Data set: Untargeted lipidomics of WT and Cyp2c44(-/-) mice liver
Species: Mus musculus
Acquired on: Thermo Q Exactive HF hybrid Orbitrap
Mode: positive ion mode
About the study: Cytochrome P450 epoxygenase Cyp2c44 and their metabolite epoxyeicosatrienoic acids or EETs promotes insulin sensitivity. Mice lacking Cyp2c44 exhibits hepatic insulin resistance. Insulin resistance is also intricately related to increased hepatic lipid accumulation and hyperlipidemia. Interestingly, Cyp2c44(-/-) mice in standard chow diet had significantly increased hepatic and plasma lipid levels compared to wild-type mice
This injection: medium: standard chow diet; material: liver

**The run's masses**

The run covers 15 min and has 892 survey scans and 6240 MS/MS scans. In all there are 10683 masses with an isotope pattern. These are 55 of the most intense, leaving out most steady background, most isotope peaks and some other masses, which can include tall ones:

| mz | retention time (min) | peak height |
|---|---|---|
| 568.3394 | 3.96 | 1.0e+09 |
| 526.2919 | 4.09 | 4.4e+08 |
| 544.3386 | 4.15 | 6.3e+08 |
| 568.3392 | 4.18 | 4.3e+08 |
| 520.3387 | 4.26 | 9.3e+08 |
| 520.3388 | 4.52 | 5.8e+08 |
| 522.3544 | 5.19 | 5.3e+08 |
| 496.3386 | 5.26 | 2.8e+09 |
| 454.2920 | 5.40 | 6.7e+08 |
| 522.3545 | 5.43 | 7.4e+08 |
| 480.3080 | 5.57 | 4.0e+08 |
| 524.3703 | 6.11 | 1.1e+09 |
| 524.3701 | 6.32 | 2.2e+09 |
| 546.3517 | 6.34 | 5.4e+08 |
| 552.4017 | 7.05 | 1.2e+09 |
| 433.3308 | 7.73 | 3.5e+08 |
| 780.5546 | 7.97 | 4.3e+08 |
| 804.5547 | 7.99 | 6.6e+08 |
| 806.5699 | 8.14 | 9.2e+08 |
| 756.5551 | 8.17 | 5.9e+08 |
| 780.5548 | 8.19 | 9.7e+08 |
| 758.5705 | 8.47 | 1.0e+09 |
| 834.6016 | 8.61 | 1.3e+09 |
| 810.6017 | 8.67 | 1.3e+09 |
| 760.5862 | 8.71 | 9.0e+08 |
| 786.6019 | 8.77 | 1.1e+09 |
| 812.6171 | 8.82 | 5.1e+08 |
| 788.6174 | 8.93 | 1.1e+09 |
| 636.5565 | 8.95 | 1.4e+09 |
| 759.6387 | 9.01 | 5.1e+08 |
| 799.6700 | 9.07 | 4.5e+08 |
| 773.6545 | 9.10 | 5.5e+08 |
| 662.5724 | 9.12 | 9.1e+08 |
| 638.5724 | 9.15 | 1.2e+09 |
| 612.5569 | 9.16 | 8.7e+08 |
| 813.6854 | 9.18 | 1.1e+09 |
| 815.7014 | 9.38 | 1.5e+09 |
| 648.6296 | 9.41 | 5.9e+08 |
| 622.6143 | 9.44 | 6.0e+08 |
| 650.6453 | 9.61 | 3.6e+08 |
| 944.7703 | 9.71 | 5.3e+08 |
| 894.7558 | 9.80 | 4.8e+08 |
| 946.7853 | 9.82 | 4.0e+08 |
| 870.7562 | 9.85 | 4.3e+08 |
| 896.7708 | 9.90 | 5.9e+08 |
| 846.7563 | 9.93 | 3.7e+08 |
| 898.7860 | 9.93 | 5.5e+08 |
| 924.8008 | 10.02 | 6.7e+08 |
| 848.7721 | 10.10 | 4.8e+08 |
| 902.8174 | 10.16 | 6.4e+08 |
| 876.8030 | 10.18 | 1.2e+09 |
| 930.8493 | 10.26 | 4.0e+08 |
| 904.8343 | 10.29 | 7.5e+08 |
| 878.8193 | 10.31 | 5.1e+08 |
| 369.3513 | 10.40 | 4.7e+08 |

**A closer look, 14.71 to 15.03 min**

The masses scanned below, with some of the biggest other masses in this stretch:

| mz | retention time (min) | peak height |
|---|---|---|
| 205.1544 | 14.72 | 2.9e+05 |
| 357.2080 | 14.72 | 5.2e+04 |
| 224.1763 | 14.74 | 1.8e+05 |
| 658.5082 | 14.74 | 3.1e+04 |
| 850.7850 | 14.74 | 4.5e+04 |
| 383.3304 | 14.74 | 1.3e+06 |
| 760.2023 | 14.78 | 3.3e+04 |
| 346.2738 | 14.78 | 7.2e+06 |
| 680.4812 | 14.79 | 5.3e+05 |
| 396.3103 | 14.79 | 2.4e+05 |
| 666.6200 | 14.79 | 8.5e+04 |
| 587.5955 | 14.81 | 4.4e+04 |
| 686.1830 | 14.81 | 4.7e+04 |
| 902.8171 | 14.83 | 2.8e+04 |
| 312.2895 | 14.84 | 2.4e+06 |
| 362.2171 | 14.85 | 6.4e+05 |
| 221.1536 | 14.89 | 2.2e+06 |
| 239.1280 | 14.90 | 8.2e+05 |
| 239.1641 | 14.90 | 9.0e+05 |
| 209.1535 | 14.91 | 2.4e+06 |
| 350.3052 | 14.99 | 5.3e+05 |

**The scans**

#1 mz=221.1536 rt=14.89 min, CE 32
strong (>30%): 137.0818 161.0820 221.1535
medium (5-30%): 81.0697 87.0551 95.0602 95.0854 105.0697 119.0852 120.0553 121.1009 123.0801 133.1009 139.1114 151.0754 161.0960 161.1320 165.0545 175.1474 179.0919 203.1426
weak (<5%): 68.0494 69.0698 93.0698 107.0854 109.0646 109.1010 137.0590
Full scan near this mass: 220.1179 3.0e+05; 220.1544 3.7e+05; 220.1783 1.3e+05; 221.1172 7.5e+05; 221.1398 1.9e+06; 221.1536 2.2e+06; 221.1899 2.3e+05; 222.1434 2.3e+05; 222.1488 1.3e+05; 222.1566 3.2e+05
Ion formula C14H21O2+; adduct and structure open. This ion alone may not settle the call. Some main peaks are unassigned, so the spectrum may be mixed. The spectrum may be mixed.

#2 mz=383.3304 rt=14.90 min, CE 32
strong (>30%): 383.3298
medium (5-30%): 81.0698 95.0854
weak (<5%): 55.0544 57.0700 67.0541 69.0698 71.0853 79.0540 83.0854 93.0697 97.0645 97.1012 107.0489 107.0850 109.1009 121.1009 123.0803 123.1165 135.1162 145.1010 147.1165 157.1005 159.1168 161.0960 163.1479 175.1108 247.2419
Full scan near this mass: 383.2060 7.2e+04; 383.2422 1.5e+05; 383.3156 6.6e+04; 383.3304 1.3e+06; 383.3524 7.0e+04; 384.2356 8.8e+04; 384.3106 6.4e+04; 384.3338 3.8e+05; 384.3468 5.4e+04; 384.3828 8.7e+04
Tentatively 3,5-cholestadien-7-one, CC(C)CCCC(C)C1CCC2C3C(=O)C=C4C=CCCC4(C)C3CCC12C or a related isomer (C27H42O, [M+H]+). Confidence 0.51. Class: Steroids and steroid derivatives.
Possible structures for C27H42O [M+H]+ (probability): 3,5-cholestadien-7-one, CC(C)CCCC(C)C1CCC2C3C(=O)C=C4C=CCCC4(C)C3CCC12C (0.41) | CC(C)CCCC(C)C1CCC2C3=CC=C4CC(=O)CCC4(C)C3CCC21C (0.20) | CC(C)CCCC(C)C1CCC2C3=CC(=O)C4CC=CCC4(C)C3CCC21C (0.06) | none of these (0.33)

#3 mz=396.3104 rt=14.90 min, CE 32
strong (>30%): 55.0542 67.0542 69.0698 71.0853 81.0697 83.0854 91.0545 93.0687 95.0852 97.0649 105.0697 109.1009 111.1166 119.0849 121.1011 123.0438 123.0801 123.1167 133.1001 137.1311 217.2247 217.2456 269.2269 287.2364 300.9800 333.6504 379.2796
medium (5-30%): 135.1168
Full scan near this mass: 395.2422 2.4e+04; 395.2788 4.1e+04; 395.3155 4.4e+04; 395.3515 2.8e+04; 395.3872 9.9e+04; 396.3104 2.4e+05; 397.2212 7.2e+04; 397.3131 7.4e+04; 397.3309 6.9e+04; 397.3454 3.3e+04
Best ion formula, uncertain: C23H42NO4+. Confidence 0.79.

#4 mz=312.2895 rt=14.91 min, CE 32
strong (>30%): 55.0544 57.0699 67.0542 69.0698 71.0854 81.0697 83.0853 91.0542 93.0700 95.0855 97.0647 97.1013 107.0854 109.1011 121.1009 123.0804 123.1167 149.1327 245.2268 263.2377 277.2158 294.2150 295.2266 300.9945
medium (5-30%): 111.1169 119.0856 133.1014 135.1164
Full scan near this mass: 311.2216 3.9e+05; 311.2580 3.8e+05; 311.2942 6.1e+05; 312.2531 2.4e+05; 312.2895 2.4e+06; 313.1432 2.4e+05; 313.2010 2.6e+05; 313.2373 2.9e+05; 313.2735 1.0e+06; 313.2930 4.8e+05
Assigned ions: 81.0697 C6H9+, 69.0698 C5H9+. Tentatively the lipid FA 18:2 methyl ester (C19H34O2, [M+NH4]+). Confidence 0.50.

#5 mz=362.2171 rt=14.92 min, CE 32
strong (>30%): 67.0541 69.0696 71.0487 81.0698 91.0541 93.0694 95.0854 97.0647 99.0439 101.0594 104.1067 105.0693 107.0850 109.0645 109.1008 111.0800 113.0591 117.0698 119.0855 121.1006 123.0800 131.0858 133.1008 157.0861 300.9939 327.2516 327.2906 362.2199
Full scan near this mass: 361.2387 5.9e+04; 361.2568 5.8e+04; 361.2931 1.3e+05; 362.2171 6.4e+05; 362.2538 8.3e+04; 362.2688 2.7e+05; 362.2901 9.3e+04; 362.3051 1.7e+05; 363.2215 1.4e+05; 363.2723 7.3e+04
Formula candidates: C17H32NO7+, score 0.92. Under C17H32NO7+: assigned product ions: 99.0439 C5H7O2+, 97.0647 C6H9O+. The spectrum may be mixed.

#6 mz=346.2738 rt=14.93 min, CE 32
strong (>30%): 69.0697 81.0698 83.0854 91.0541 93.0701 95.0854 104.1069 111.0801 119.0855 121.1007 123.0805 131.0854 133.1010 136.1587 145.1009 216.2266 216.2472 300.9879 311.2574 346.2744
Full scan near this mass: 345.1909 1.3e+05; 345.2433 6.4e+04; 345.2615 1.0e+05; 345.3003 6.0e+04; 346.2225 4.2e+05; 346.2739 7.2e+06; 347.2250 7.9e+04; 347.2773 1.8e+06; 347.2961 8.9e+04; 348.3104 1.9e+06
Best ion formula, uncertain: C22H36NO2+. Confidence 0.80.

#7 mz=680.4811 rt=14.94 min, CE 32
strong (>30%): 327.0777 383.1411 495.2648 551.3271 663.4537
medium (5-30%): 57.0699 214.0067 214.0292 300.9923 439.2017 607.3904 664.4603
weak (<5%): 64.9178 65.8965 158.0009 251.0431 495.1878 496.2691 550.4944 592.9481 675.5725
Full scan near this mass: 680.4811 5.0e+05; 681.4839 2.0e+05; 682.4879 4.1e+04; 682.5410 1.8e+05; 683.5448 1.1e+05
[M+NH4]+ of C42H63O4P; probably Tris(2,4-di-tert-butylphenyl)phosphate, CC(C)(C)c1ccc(OP(=O)(Oc2ccc(C(C)(C)C)cc2C(C)(C)C)Oc2ccc(C(C)(C)C)cc2C(C)(C)C)c(C(C)(C)C)c1 or a near isomer. Confidence 0.75. Class: Organic phosphoric acids and derivatives.
Possible structures for C42H63O4P [M+NH4]+ (probability): Tris(2,4-di-tert-butylphenyl)phosphate, CC(C)(C)c1ccc(OP(=O)(Oc2ccc(C(C)(C)C)cc2C(C)(C)C)Oc2ccc(C(C)(C)C)cc2C(C)(C)C)c(C(C)(C)C)c1 (0.36) | none of these (0.64)

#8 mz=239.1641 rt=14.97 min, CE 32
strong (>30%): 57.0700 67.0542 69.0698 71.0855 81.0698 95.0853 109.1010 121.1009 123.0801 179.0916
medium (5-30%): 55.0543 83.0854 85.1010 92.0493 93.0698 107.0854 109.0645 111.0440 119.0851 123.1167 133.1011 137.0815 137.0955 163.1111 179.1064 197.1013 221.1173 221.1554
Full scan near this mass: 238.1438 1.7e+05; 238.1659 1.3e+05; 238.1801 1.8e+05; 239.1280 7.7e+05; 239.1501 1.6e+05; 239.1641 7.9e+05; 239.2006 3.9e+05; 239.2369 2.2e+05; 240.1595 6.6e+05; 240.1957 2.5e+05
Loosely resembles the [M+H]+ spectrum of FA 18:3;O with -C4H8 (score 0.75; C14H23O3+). Formula candidates: C14H23O3+, score 0.85. The first would be C14H22O3 as [M+H]+. By mass alone: 109.1010 C8H13+, 95.0853 C7H11+, 81.0698 C6H9+, 71.0855 C5H11+, 57.0700 C4H9+. The spectrum may be mixed.

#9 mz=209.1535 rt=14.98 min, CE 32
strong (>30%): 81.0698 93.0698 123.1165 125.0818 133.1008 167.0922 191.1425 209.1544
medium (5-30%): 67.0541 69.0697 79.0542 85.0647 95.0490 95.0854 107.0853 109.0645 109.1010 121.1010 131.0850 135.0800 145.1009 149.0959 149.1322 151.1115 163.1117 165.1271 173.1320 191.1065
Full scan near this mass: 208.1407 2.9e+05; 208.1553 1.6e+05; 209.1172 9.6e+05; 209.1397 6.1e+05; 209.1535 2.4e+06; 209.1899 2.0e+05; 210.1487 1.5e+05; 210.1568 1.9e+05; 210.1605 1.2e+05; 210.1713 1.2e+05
Ion formula C13H21O2+; adduct and structure open. Confidence 1.00.

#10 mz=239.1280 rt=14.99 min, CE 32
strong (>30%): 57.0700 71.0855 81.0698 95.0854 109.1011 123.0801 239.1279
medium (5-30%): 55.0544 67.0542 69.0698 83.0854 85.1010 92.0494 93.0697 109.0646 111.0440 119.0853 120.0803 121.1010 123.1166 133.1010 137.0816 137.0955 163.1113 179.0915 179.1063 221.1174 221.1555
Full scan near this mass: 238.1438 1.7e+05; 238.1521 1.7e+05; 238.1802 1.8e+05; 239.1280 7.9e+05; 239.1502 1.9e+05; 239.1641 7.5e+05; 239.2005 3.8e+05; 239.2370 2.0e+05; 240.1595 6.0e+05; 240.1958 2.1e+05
Formula candidates: C13H19O4+, score 0.93. Under C13H19O4+: fragment formulas: 109.1011 C8H13+, 95.0854 C7H11+, 81.0698 C6H9+, 57.0700 C4H9+. The spectrum may be mixed.

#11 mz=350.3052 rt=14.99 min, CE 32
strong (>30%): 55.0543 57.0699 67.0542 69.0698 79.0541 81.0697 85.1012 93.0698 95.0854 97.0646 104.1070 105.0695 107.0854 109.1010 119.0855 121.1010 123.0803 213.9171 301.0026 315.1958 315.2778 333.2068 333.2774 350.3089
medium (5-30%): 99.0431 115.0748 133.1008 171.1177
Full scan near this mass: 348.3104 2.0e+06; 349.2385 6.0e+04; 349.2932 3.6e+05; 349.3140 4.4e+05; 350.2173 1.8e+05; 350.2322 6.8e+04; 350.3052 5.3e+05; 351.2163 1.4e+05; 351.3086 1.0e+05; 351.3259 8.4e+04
Losses from the precursor: NH3 to 333.2774. By mass alone: 104.1070 C5H14NO+, 95.0854 C7H11+, 93.0698 C7H9+, 81.0697 C6H9+, 67.0542 C5H7+. Possible markers: 104.1070 (choline).

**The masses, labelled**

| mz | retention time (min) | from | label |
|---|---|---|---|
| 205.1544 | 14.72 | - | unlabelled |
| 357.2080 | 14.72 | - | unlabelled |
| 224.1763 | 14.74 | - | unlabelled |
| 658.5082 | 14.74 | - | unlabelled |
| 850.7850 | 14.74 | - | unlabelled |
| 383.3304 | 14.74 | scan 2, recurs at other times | tentatively 3,5-cholestadien-7-one or an isomer, C27H42O [M+H]+ (perhaps background, or a peak's tail) |
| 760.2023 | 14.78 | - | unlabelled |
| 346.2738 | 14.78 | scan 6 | tentatively C22H36NO2+ |
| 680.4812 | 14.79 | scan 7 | likely Tris(2,4-di-tert-butylphenyl)phosphate or an isomer, C42H63O4P [M+NH4]+, usually a lab contaminant |
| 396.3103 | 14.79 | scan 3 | tentatively C23H42NO4+ |
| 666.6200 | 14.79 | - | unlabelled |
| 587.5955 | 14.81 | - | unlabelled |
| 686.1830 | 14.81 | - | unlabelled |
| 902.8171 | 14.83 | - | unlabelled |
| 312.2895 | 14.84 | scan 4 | tentatively FA 18:2 methyl ester, C19H34O2 [M+NH4]+ |
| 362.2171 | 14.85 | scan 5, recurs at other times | unlabelled (perhaps background, or a peak's tail) |
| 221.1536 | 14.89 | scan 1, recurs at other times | probably C14H21O2+ (the spectrum may be mixed) (perhaps background, or a peak's tail) |
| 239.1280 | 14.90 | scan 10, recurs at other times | unlabelled (perhaps background, or a peak's tail) |
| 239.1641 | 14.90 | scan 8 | unlabelled |
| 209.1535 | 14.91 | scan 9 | C13H21O2+ |
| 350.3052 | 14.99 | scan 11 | unlabelled |